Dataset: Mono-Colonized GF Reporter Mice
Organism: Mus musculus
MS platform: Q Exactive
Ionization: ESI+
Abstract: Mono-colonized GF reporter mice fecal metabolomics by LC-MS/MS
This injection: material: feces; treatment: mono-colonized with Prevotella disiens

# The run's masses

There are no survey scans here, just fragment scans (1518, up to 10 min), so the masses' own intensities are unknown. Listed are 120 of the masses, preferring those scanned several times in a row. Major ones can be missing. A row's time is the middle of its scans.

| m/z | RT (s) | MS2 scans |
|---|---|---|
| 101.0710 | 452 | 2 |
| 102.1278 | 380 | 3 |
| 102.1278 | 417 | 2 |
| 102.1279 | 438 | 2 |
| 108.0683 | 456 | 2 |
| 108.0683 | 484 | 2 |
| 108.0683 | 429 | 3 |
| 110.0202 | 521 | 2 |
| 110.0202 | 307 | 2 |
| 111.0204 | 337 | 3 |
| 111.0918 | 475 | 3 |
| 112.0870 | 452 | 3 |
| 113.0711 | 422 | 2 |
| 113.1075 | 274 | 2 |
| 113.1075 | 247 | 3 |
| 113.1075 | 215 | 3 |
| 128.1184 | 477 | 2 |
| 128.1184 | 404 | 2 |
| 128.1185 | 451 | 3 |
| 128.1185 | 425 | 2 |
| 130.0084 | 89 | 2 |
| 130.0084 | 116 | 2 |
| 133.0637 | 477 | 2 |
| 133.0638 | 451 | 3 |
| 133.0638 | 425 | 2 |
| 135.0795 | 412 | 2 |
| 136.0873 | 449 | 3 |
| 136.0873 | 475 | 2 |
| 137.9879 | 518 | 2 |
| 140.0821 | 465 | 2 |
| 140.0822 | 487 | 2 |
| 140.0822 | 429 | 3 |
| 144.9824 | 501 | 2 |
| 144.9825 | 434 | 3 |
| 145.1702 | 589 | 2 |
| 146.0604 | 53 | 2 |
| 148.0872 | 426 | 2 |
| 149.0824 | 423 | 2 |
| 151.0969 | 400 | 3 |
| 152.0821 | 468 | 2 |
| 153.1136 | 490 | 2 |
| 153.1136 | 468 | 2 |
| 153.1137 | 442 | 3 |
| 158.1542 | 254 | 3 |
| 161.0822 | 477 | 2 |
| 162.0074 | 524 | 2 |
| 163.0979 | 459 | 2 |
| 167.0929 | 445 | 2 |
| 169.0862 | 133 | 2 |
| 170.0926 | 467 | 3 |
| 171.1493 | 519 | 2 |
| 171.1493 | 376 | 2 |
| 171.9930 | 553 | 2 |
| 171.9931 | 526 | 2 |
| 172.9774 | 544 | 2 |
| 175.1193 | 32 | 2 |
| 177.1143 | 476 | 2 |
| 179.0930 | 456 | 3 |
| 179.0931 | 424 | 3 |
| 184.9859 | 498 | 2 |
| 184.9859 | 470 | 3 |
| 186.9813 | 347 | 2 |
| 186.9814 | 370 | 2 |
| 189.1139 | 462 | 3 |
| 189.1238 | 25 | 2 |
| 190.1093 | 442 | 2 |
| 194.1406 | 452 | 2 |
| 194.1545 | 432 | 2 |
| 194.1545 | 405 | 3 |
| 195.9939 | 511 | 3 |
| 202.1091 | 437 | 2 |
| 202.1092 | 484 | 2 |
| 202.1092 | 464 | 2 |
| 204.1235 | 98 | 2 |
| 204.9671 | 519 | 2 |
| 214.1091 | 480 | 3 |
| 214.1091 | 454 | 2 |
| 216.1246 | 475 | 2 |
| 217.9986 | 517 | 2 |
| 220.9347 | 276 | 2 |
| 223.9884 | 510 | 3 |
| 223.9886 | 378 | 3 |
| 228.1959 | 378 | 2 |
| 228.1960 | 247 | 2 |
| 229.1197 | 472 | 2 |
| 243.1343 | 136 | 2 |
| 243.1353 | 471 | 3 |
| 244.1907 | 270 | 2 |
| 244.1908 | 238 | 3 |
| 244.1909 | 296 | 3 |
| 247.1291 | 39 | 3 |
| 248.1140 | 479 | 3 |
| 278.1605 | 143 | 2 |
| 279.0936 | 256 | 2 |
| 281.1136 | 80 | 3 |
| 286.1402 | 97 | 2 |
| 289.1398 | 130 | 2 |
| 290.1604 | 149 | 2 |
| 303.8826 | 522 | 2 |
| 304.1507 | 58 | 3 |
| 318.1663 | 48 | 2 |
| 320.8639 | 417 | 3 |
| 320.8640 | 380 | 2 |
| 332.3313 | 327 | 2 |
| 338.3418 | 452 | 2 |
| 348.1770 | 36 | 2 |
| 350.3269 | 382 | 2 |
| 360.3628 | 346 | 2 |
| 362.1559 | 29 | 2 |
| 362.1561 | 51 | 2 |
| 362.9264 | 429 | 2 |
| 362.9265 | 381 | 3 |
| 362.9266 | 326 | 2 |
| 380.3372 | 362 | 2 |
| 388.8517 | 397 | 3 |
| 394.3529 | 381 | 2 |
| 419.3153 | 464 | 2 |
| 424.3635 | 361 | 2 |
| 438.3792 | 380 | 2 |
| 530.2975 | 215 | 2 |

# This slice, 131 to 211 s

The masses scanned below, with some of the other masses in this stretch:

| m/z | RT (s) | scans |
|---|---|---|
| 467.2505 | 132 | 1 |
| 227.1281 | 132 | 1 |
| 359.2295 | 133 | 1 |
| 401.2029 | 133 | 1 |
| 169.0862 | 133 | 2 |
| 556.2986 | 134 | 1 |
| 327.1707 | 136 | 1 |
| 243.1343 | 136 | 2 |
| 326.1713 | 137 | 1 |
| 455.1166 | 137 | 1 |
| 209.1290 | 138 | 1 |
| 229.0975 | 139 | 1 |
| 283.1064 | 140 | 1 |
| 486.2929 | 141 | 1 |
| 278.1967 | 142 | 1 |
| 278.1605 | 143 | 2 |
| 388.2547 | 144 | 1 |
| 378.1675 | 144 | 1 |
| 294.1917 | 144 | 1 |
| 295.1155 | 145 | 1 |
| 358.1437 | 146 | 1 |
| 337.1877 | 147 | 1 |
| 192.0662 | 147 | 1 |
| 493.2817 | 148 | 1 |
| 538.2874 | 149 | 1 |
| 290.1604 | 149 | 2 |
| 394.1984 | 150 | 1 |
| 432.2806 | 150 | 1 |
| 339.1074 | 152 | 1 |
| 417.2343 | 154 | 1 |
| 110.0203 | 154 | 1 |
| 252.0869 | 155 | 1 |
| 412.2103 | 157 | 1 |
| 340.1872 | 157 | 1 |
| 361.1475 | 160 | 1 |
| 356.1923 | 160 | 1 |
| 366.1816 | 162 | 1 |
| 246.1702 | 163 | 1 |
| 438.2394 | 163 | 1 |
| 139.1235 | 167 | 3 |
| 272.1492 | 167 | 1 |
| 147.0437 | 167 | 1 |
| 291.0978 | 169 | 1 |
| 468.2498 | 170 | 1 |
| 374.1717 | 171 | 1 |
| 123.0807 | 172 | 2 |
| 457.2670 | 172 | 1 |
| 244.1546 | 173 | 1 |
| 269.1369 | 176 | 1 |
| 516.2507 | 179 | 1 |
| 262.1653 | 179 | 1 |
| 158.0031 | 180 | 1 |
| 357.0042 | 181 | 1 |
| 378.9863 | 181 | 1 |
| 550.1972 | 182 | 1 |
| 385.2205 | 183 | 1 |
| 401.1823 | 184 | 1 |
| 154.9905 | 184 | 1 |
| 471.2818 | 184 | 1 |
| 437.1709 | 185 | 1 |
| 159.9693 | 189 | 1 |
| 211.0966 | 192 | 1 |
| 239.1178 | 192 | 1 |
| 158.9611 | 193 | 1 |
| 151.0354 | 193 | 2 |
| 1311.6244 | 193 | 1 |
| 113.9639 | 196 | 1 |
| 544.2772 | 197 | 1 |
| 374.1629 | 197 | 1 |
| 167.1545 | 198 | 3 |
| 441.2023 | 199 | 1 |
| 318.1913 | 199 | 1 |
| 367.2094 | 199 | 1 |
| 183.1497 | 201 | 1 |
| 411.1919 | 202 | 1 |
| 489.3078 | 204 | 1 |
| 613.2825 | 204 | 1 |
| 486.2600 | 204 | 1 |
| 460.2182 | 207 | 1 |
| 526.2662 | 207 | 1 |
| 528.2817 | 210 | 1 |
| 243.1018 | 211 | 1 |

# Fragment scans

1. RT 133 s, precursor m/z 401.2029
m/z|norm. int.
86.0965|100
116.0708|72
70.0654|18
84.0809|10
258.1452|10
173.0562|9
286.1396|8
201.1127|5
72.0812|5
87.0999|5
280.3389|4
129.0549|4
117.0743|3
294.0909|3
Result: Ion C17H29N4O7+, likely [M+H]+ of C17H28N4O7; structure open. Confidence 0.98.
Peak formulas, by exact mass: m/z 70.0654 C4H8N+ | m/z 72.0812 C4H10N+ | m/z 84.0809 C5H10N+ | m/z 86.0965 C5H12N+ | m/z 116.0708 C5H10NO2+ | m/z 173.0562 C6H9N2O4+ | m/z 201.1127 C10H17O4+ | m/z 258.1452 C11H20N3O4+ loss of C6H9NO3 | m/z 286.1396 C12H20N3O5+ loss of C5H9NO2

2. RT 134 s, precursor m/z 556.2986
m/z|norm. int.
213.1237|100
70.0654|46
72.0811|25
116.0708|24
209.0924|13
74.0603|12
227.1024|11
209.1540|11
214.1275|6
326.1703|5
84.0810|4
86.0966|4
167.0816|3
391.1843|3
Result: Ion C25H42N5O9+, likely [M+H]+ of C25H41N5O9; structure open. Confidence 0.97. Likely class: Polypeptides.
Ranked candidates for C25H41N5O9 [M+H]+: CC(=O)NC(C(=O)NC(C(=O)NC(C(=O)N1CCCC1C(=O)N1CCCC1C(=O)O)C(C)C)C(C)O)C(C)O (in silico): 0.20 | none of these: 0.80
Peak formulas, by exact mass: m/z 70.0654 C4H8N+ | m/z 72.0811 C4H10N+ | m/z 74.0603 C3H8NO+ | m/z 84.0810 C5H10N+ | m/z 86.0966 C5H12N+ | m/z 116.0708 C5H10NO2+ | m/z 209.0924 C10H13N2O3+ | m/z 209.1540 C13H21O2+ | m/z 213.1237 C10H17N2O3+ | m/z 227.1024 C10H15N2O4+ | m/z 326.1703 C15H24N3O5+

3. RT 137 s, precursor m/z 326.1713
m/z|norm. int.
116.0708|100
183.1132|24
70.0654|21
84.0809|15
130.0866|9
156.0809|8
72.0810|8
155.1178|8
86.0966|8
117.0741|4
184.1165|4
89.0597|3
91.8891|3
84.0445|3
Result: Composition C15H24N3O5+; not identified further. Confidence 0.97. Likely class: Carboxylic acids and derivatives.
Ranked candidates: Glu-Val-Pro, CC(C)C(NC(=O)C(N)CCC(=O)O)C(=O)N1CCCC1C(=O)O as [M+H-H2O]+: 0.10 | CC(C)C(NC(=O)C1CCC(=O)N1)C(=O)N1CCCC1C(=O)O as [M+H]+ (in silico): 0.07 | none of these: 0.83
Peak formulas, by exact mass: m/z 70.0654 C4H8N+ | m/z 72.0810 C4H10N+ | m/z 84.0809 C5H10N+ | m/z 86.0966 C5H12N+ | m/z 116.0708 C5H10NO2+ | m/z 130.0866 C6H12NO2+ loss of C9H12N2O3 | m/z 155.1178 C8H15N2O+ loss of C7H9NO4 | m/z 156.0809 C11H10N+ | m/z 183.1132 C9H15N2O2+ loss of C6H9NO3

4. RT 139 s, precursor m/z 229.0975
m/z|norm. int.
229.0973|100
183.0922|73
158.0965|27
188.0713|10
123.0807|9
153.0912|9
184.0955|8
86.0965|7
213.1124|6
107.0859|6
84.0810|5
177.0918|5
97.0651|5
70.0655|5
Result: Composition C13H13N2O2+; not identified further. Confidence 0.99.
Ranked candidates for C13H12N2O2 [M+H]+: CC1=NC(C(=O)O)Cc2c1[nH]c1ccccc21: 0.08 | 2-(ethynylamino)-3-(1H-indol-3-yl)propanoic acid, C#CNC(Cc1c[nH]c2ccccc12)C(=O)O: 0.03 | none of these: 0.89
Peak formulas, by exact mass: m/z 70.0655 C4H8N+ loss of C9H5NO2 | m/z 97.0651 C6H9O+ loss of C7H4N2O | m/z 158.0965 C11H12N+ loss of C2HNO2 | m/z 183.0922 C12H11N2+ loss of CH2O2 | m/z 188.0713 C11H10NO2+ loss of C2H3N | m/z 229.0973 precursor

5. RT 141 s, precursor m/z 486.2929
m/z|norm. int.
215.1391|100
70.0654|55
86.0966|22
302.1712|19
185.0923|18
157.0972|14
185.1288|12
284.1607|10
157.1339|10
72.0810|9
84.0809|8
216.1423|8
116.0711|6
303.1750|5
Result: Ion C22H40N5O7+, likely [M+H]+ of C22H39N5O7; structure open. Confidence 0.98. Likely class: Polypeptides.
Ranked candidates for C22H39N5O7 [M+H]+: CC(C)CC(NC(=O)C(C)N)C(=O)NC(CO)C(=O)N1CCCC1C(=O)NC(C(=O)O)C(C)C (in silico): 0.06 | CC(C)CC(N)C(=O)NC(C)C(=O)NC(CO)C(=O)N1CCCC1C(=O)NC(C(=O)O)C(C)C (in silico): 0.06 | none of these: 0.88
Peak formulas, by exact mass: m/z 70.0654 C4H8N+ | m/z 72.0810 C4H10N+ | m/z 84.0809 C5H10N+ | m/z 86.0966 C5H12N+ | m/z 116.0711 C5H10NO2+ | m/z 157.0972 C7H13N2O2+ | m/z 157.1339 C8H17N2O+ | m/z 185.0923 C8H13N2O3+ | m/z 185.1288 C9H17N2O2+ | m/z 215.1391 C10H19N2O3+ | m/z 284.1607 C13H22N3O4+ | m/z 302.1712 C13H24N3O5+ loss of C9H16N2O2

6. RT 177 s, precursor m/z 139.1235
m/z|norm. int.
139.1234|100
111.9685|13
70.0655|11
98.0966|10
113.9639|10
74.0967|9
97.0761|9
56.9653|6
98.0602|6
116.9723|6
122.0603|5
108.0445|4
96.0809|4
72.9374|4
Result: Tentative composition C8H15N2+. The call may need more than this one scan.

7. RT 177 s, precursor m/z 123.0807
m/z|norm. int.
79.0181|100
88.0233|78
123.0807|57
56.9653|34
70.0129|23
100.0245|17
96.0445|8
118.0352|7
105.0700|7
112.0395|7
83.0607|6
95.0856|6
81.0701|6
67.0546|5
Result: Ion C8H11O+, likely [M+H]+ of C8H10O; structure open.

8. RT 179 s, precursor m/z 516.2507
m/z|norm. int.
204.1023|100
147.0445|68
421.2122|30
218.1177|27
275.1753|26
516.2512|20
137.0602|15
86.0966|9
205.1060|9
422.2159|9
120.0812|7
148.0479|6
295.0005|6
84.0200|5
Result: By mass alone: 120.0812 C8H10N+, 86.0966 C5H12N+.

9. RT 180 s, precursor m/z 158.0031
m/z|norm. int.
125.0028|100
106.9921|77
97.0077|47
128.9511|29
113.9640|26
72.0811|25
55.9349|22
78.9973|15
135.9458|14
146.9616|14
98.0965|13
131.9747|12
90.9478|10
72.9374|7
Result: No confident match or formula.

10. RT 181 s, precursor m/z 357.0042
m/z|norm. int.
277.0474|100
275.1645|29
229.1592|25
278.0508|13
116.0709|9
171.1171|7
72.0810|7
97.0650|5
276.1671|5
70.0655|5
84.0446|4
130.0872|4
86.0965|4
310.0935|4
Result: Ion C15H10NaO7S+, likely [M+Na]+ of C15H10O7S; structure open. Confidence 0.74.
Peak formulas, by exact mass: m/z 277.0474 C15H10NaO4+ loss of SO3

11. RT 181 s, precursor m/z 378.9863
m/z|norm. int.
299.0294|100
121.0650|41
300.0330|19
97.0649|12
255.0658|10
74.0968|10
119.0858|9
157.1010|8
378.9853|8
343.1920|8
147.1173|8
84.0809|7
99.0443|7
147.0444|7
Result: Comes out with scan 10, and the two masses fit one molecule, C15H10O7S, as [M+Na]+ there and [M+2Na-H]+ here. From this scan alone: Neutral losses: SO3 to 299.0294. By mass alone: 157.1010 C12H13+, 147.1173 C11H15+, 121.0650 C8H9O+, 119.0858 C9H11+, 99.0443 C5H7O2+, 97.0649 C6H9O+, 84.0809 C5H10N+, 74.0968 C4H12N+.

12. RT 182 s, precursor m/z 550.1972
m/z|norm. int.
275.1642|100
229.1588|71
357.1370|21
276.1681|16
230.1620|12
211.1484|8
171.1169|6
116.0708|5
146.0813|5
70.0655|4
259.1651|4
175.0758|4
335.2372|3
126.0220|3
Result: By mass alone: 171.1169 C13H15+, 116.0708 C5H10NO2+.

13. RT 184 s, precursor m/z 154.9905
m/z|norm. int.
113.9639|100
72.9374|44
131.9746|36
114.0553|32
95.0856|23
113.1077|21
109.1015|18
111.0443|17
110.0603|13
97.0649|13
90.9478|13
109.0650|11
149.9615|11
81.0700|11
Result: Probably not a sample metabolite as such: iron adduct ion, FeC4H7N2O+. Confidence 0.97.

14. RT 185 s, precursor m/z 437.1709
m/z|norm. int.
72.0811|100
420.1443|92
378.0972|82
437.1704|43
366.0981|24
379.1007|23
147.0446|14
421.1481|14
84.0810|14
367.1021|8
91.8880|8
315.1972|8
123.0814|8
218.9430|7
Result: Tentative composition C24H25N2O6+. Confidence 0.82.
Peak formulas, by exact mass: m/z 72.0811 C4H10N+ | m/z 84.0810 C5H10N+ | m/z 123.0814 C8H11O+ | m/z 147.0446 C9H7O2+ | m/z 366.0981 C20H16NO6+ loss of C4H9N | m/z 378.0972 C21H16NO6+ loss of C3H9N | m/z 420.1443 C24H22NO6+ loss of NH3 | m/z 437.1704 precursor

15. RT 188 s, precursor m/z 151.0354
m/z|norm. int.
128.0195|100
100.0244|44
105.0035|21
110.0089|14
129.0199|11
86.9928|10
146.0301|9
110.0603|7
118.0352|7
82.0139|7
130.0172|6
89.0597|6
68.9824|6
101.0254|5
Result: Probably not a sample metabolite as such: magnesium adduct ion, MgC5H7N2O2+. Confidence 0.79.

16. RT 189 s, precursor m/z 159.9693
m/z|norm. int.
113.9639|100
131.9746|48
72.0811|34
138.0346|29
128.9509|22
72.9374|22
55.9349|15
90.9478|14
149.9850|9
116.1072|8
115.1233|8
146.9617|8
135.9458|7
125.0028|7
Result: Reads as inorganic or metal-containing ion. Confidence 0.80.

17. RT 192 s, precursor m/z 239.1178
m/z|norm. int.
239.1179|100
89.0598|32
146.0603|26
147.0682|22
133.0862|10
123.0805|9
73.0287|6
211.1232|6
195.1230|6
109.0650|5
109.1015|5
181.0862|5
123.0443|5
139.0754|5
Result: Tentative composition C15H15N2O+. A better scan would help confirm this.

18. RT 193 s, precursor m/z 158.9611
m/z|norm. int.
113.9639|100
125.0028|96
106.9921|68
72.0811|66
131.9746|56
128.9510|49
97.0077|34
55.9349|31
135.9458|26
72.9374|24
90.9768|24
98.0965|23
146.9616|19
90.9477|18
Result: Reads as inorganic or metal-containing ion. Confidence 0.80.

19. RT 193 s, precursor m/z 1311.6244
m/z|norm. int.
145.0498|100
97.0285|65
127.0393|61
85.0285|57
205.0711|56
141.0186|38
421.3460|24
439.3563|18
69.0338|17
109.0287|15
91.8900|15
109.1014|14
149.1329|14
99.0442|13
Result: Ion C61H99O30+, likely [M+H]+ of C61H98O30; structure open. Confidence 0.89.
Peak formulas, by exact mass: m/z 69.0338 C4H5O+ | m/z 85.0285 C4H5O2+ | m/z 97.0285 C5H5O2+ | m/z 99.0442 C5H7O2+ | m/z 109.0287 C6H5O2+ | m/z 109.1014 C8H13+ | m/z 127.0393 C6H7O3+ | m/z 141.0186 C6H5O4+ | m/z 145.0498 C6H9O4+ | m/z 149.1329 C11H17+ | m/z 205.0711 C8H13O6+ | m/z 421.3460 C30H45O+ | m/z 439.3563 C30H47O2+

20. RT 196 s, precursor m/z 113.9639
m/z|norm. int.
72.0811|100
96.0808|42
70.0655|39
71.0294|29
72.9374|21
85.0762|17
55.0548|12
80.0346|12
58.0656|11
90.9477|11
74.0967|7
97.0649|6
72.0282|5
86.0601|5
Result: Unassigned.

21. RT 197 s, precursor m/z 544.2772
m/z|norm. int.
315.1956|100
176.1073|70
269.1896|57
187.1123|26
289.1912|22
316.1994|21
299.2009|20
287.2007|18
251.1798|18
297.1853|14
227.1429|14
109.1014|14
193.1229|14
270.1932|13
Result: Tentative composition C26H42NO11+. A better scan would help confirm this. Confidence 0.61.
Peak formulas, by exact mass: m/z 109.1014 C8H13+ | m/z 176.1073 C11H14NO+ | m/z 187.1123 C13H15O+ | m/z 193.1229 C12H17O2+ | m/z 227.1429 C16H19O+ | m/z 251.1798 C19H23+ | m/z 269.1896 C19H25O+ | m/z 287.2007 C19H27O2+ | m/z 297.1853 C20H25O2+ | m/z 299.2009 C20H27O2+ | m/z 315.1956 C20H27O3+

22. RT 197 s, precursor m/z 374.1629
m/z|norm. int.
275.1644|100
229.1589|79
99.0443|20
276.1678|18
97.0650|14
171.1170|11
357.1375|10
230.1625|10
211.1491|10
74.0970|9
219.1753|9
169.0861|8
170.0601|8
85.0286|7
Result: Ion C17H28NO6S+, likely [M+NH4]+ of C17H24O6S; structure open. A better scan would help confirm this. Confidence 0.83.
Peak formulas, by exact mass: m/z 85.0286 C4H5O2+ | m/z 97.0650 C6H9O+ | m/z 99.0443 C5H7O2+ | m/z 169.0861 C9H13O3+ | m/z 170.0601 C11H8NO+ | m/z 171.1170 C13H15+ | m/z 211.1491 C16H19+ | m/z 219.1753 C15H23O+ loss of C2H5NO5S | m/z 229.1589 C16H21O+ | m/z 275.1644 C17H23O3+ | m/z 357.1375 C17H25O6S+ loss of NH3

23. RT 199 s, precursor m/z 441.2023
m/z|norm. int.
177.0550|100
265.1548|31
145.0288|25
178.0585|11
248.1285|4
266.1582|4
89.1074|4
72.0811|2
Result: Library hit: Diferuloyl putrescine; C24H28N2O6; [M+H]+; COc1cc(C=CC(=O)NCCCCNC(=O)C=Cc2ccc(O)c(OC)c2)ccc1O.
Peak formulas, by exact mass: m/z 145.0288 C9H5O2+ | m/z 177.0550 C10H9O3+ feruloyl acylium | m/z 248.1285 C14H18NO3+ loss of C10H11NO3 | m/z 265.1548 C14H21N2O3+ loss of C10H8O3

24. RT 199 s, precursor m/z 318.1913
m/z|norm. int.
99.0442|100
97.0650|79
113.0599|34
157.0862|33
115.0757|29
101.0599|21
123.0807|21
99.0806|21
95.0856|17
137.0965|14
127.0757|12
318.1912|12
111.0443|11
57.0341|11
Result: Ion C15H28NO6+, likely [M+NH4]+ of C15H24O6; structure open. Confidence 0.87.
Ranked candidates for C15H24O6 [M+NH4]+: CC=COC1C(C2COC(C)(C)O2)OC2OC(C)(C)OC21: 0.11 | none of these: 0.89
Peak formulas, by exact mass: m/z 57.0341 C3H5O+ | m/z 95.0856 C7H11+ | m/z 97.0650 C6H9O+ | m/z 99.0442 C5H7O2+ | m/z 99.0806 C6H11O+ | m/z 101.0599 C5H9O2+ | m/z 111.0443 C6H7O2+ | m/z 113.0599 C6H9O2+ | m/z 115.0757 C6H11O2+ | m/z 123.0807 C8H11O+ loss of C7H17NO5 | m/z 127.0757 C7H11O2+ loss of C8H17NO4 | m/z 137.0965 C9H13O+ loss of C6H15NO5 | m/z 157.0862 C8H13O3+ loss of C7H15NO3 | m/z 318.1912 precursor

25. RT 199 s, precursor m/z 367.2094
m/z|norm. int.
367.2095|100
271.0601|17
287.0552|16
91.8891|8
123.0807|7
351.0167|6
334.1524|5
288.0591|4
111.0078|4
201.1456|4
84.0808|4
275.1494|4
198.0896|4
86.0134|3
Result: Tentative composition C15H31N2O8+. This ion alone may not settle the call.

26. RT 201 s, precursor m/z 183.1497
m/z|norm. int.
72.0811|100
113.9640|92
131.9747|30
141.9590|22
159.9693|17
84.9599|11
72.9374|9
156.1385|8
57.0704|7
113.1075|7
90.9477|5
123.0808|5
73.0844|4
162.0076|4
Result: Ion C10H19N2O+, likely [M+H]+ of C10H18N2O; structure open. Much of the strong signal is not assigned to this ion.

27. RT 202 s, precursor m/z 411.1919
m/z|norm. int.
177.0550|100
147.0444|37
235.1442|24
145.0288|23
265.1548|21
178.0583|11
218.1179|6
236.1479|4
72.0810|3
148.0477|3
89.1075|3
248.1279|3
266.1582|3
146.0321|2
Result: Likely COc1cc(C=CC(=O)NCCCCNC(=O)C=Cc2ccc(O)cc2)ccc1O (C23H26N2O5, [M+H]+). Confidence 0.72. Likely class: Cinnamic acids and derivatives.
Ranked candidates for C23H26N2O5 [M+H]+: COc1cc(C=CC(=O)NCCCCNC(=O)C=Cc2ccc(O)cc2)ccc1O: 0.72 | Coumaroyl feruloylputrescine, COc1cc(C=CC(=O)N(CCCCN)C(=O)C=Cc2ccc(O)cc2)ccc1O: 0.04 | none of these: 0.24
Peak formulas, by exact mass: m/z 145.0288 C9H5O2+ | m/z 147.0444 C9H7O2+ coumaroyl acylium | m/z 177.0550 C10H9O3+ feruloyl acylium | m/z 218.1179 C13H16NO2+ loss of C10H11NO3 | m/z 235.1442 C13H19N2O2+ loss of C10H8O3 | m/z 265.1548 C14H21N2O3+ loss of C9H6O2

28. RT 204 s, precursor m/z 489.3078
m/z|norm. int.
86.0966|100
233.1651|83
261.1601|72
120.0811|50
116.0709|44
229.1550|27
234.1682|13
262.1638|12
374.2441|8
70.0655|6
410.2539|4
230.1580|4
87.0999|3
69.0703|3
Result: Ion C26H41N4O5+, likely [M+H]+ of C26H40N4O5; structure open. Confidence 0.98. Likely class: Polypeptides.
Ranked candidates for C26H40N4O5 [M+H]+: CCC(C)C(N)C(=O)NC(Cc1ccccc1)C(=O)NC(C(=O)N1CCCC1C(=O)O)C(C)CC (in silico): 0.09 | CCC(C)C(N)C(=O)NC(Cc1ccccc1)C(=O)NC(CC(C)C)C(=O)N1CCCC1C(=O)O (in silico): 0.03 | CCC(C)C(NC(=O)C(Cc1ccccc1)NC(=O)C(N)CC(C)C)C(=O)N1CCCC1C(=O)O (in silico): 0.03 | none of these: 0.85
Peak formulas, by exact mass: m/z 70.0655 C4H8N+ | m/z 86.0966 C5H12N+ | m/z 116.0709 C5H10NO2+ | m/z 120.0811 C8H10N+ | m/z 229.1550 C11H21N2O3+ | m/z 233.1651 C14H21N2O+ | m/z 261.1601 C15H21N2O2+ | m/z 374.2441 C21H32N3O3+ loss of C5H9NO2

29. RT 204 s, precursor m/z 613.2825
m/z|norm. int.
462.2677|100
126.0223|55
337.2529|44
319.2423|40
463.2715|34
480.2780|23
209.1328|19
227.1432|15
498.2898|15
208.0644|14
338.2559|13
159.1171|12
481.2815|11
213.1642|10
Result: Composition C26H49N2O10S2+; not identified further. Confidence 0.99. Likely class: Steroids and steroid derivatives.
Peak formulas, by exact mass: m/z 126.0223 C2H8NO3S+ | m/z 159.1171 C12H15+ | m/z 208.0644 C7H14NO4S+ | m/z 213.1642 C16H21+ | m/z 227.1432 C16H19O+

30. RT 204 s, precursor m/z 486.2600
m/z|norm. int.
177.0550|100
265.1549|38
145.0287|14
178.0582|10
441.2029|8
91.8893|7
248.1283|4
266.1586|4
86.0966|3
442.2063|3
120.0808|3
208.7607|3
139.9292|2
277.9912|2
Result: Formula candidates: C26H36N3O6+ 0.36.

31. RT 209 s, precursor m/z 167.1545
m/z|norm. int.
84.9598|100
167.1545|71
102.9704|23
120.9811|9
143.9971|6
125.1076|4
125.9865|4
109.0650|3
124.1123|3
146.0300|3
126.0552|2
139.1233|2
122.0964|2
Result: Tentative composition C10H19N2+. The call may need more than this one scan. Much of the strong signal is not assigned to this ion.

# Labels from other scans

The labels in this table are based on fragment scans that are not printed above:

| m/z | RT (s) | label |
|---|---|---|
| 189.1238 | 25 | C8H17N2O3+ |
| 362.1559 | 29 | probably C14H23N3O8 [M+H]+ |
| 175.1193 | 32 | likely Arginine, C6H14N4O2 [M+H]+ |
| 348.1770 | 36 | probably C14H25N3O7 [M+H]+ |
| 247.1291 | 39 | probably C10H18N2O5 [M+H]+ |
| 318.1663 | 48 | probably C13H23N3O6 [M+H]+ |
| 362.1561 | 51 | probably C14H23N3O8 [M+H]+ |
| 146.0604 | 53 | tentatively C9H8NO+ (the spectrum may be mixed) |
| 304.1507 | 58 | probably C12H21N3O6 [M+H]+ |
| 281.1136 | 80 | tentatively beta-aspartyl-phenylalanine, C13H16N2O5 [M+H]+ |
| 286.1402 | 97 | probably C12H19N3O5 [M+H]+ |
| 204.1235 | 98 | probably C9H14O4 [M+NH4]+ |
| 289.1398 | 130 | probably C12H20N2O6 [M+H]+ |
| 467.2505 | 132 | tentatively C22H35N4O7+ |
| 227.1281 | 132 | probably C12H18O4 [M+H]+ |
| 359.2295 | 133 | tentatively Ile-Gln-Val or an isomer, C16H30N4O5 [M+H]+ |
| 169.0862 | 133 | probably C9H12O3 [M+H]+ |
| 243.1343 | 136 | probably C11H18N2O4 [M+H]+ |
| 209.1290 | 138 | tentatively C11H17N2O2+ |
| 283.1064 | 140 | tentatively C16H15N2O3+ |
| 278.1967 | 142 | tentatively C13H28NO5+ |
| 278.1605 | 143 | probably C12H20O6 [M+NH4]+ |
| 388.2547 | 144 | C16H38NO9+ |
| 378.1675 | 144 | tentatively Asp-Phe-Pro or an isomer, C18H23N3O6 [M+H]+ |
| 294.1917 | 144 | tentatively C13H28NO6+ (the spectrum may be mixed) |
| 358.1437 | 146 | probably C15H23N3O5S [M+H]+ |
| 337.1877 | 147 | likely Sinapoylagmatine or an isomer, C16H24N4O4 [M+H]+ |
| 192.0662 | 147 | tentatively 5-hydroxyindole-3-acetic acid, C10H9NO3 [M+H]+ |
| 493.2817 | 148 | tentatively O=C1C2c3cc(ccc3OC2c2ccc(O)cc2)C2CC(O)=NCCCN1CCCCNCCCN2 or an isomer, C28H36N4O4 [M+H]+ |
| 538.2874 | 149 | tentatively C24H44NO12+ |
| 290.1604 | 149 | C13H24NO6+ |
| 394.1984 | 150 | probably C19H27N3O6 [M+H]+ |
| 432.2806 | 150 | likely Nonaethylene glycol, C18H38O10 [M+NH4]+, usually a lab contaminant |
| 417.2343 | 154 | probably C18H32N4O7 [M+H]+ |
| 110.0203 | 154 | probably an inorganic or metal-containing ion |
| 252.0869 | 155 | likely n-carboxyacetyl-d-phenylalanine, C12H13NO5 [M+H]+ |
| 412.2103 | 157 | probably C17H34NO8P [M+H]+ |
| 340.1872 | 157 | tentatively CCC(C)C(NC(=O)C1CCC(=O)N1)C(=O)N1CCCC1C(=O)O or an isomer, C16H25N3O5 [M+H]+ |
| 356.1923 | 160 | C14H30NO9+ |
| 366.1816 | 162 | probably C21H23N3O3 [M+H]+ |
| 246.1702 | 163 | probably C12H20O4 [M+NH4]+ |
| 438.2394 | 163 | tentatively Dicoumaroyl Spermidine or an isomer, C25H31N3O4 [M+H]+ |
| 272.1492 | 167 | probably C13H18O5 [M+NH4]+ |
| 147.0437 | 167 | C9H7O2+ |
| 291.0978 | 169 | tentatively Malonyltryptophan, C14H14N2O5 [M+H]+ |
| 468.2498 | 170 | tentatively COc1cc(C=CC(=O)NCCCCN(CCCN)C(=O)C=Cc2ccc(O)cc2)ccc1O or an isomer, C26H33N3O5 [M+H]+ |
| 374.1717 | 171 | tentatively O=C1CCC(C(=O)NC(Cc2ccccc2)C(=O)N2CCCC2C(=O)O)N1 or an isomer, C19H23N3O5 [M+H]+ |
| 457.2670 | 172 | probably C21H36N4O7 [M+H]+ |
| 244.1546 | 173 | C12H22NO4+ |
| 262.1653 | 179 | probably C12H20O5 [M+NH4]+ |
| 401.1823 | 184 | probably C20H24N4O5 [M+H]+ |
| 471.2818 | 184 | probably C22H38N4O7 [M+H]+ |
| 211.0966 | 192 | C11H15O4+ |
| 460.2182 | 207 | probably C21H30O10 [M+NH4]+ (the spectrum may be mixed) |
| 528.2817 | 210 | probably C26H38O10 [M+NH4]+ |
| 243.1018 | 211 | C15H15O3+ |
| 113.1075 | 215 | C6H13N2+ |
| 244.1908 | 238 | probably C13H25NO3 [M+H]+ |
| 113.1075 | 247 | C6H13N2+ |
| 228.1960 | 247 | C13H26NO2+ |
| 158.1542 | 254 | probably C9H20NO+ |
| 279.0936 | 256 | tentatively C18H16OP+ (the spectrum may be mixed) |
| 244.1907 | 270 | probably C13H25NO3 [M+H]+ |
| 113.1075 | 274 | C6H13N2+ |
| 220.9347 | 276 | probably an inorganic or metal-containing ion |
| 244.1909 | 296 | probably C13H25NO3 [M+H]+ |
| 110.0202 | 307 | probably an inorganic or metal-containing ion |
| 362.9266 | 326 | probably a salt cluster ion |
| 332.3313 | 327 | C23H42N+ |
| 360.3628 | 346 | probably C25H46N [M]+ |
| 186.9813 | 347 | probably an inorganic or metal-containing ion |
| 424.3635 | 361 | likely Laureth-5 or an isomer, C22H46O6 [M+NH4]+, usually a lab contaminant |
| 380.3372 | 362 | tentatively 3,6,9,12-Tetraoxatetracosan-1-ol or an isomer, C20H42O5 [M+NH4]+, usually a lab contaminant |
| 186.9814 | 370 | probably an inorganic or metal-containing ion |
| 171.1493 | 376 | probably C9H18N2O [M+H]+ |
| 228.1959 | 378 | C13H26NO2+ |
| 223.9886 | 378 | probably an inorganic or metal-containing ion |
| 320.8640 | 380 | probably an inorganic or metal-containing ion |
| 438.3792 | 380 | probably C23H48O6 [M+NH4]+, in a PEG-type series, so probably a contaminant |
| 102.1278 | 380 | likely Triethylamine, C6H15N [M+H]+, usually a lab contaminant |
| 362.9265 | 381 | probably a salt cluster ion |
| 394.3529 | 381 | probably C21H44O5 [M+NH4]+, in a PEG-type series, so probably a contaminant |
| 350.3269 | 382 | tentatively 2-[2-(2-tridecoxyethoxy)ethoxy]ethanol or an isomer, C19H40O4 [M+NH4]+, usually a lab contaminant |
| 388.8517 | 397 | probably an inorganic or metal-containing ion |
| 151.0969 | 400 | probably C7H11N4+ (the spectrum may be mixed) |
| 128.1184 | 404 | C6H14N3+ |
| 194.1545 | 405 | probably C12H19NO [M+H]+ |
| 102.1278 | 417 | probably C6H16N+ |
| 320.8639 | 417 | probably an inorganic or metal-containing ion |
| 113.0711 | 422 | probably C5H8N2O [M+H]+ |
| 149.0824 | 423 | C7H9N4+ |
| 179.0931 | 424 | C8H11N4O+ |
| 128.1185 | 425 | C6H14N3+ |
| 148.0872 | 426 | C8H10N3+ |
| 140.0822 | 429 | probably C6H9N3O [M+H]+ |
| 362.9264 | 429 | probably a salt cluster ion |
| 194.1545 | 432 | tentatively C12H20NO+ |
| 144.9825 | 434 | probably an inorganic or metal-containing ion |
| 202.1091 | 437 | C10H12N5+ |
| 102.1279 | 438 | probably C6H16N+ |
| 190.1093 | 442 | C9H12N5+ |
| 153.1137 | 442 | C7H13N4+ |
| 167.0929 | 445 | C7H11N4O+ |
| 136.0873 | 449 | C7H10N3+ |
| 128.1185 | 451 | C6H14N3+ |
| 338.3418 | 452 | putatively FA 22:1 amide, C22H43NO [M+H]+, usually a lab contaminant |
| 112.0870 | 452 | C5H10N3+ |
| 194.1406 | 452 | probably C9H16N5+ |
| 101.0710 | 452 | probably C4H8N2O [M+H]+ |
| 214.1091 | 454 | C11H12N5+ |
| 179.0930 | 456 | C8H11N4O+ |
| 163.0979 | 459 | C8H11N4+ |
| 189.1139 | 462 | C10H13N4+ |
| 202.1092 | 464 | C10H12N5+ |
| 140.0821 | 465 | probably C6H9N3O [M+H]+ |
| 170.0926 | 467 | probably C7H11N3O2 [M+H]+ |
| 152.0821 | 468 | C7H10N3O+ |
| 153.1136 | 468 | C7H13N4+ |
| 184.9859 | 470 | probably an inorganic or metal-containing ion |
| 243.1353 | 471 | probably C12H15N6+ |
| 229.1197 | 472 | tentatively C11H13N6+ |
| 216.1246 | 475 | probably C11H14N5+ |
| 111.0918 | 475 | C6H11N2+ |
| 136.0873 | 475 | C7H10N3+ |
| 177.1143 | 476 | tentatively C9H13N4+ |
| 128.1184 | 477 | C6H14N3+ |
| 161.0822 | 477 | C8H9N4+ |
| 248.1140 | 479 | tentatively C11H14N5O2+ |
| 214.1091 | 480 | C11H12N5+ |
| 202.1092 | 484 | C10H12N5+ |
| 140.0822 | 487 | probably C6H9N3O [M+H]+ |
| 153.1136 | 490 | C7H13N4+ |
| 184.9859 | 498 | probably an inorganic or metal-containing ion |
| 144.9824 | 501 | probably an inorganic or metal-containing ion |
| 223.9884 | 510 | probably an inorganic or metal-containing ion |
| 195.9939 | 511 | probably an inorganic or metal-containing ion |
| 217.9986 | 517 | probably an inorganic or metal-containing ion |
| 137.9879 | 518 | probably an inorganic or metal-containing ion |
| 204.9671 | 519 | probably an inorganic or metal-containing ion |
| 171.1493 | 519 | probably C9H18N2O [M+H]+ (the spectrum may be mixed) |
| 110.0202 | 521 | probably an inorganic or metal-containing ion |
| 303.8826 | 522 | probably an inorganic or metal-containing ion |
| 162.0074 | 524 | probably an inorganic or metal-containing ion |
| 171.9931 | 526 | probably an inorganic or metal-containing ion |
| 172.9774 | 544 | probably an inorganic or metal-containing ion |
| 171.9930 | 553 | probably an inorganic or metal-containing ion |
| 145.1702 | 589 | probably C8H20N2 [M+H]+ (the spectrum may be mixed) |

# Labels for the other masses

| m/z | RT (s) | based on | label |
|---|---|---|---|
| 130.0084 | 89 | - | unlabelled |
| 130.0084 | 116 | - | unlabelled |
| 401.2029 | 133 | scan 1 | probably C17H28N4O7 [M+H]+ |
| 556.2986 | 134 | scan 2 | probably C25H41N5O9 [M+H]+ |
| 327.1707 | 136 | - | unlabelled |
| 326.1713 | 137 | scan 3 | C15H24N3O5+ |
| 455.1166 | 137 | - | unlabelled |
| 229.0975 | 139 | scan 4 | C13H13N2O2+ |
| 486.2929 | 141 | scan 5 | probably C22H39N5O7 [M+H]+ |
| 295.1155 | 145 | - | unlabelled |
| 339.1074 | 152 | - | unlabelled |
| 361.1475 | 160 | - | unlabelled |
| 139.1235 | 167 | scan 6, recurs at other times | tentatively C8H15N2+ (perhaps background, or a peak's tail) |
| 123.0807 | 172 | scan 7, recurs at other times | probably C8H10O [M+H]+ (perhaps background, or a peak's tail) |
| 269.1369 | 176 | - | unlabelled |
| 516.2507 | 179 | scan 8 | unlabelled |
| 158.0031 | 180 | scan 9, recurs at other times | unlabelled (perhaps background, or a peak's tail) |
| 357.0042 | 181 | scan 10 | probably C15H10O7S [M+Na]+ |
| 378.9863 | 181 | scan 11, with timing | probably [M+2Na-H]+ of the molecule that gives 357.0042 (C15H10O7S) |
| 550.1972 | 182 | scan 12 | unlabelled |
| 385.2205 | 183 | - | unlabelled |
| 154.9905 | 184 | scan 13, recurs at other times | probably an iron adduct ion (perhaps background, or a peak's tail) |
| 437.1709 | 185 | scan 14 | tentatively C24H25N2O6+ |
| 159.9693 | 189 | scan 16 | probably an inorganic or metal-containing ion |
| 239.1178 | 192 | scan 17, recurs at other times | tentatively C15H15N2O+ (perhaps background, or a peak's tail) |
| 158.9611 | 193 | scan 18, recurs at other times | probably an inorganic or metal-containing ion (perhaps background, or a peak's tail) |
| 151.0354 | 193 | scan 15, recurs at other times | probably a magnesium adduct ion (perhaps background, or a peak's tail) |
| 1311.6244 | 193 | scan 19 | probably C61H98O30 [M+H]+ |
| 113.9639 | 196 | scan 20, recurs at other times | unlabelled (perhaps background, or a peak's tail) |
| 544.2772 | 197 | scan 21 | tentatively C26H42NO11+ |
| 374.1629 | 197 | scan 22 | probably C17H24O6S [M+NH4]+ |
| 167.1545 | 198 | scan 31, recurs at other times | tentatively C10H19N2+ (the spectrum may be mixed) (perhaps background, or a peak's tail) |
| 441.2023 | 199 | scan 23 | putatively Diferuloyl putrescine, C24H28N2O6 [M+H]+ |
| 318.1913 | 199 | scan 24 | probably C15H24O6 [M+NH4]+ |
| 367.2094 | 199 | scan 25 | tentatively C15H31N2O8+ |
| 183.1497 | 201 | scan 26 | probably C10H18N2O [M+H]+ (the spectrum may be mixed) |
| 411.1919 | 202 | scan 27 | likely COc1cc(C=CC(=O)NCCCCNC(=O)C=Cc2ccc(O)cc2)ccc1O, C23H26N2O5 [M+H]+ |
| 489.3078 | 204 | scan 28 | probably C26H40N4O5 [M+H]+ |
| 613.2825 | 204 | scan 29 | C26H49N2O10S2+ |
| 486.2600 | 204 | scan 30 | unlabelled |
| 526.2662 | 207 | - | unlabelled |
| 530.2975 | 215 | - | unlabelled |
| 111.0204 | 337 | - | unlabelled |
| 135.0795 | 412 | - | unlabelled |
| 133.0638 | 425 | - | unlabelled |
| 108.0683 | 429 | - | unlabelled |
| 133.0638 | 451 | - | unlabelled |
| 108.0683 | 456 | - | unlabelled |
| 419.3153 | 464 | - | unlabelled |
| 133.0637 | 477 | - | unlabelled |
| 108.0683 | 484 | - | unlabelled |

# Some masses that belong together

- At 181 s, 2 masses probably come from one molecule, C15H10O7S: 357.0042 [M+Na]+ and 378.9863 [M+2Na-H]+.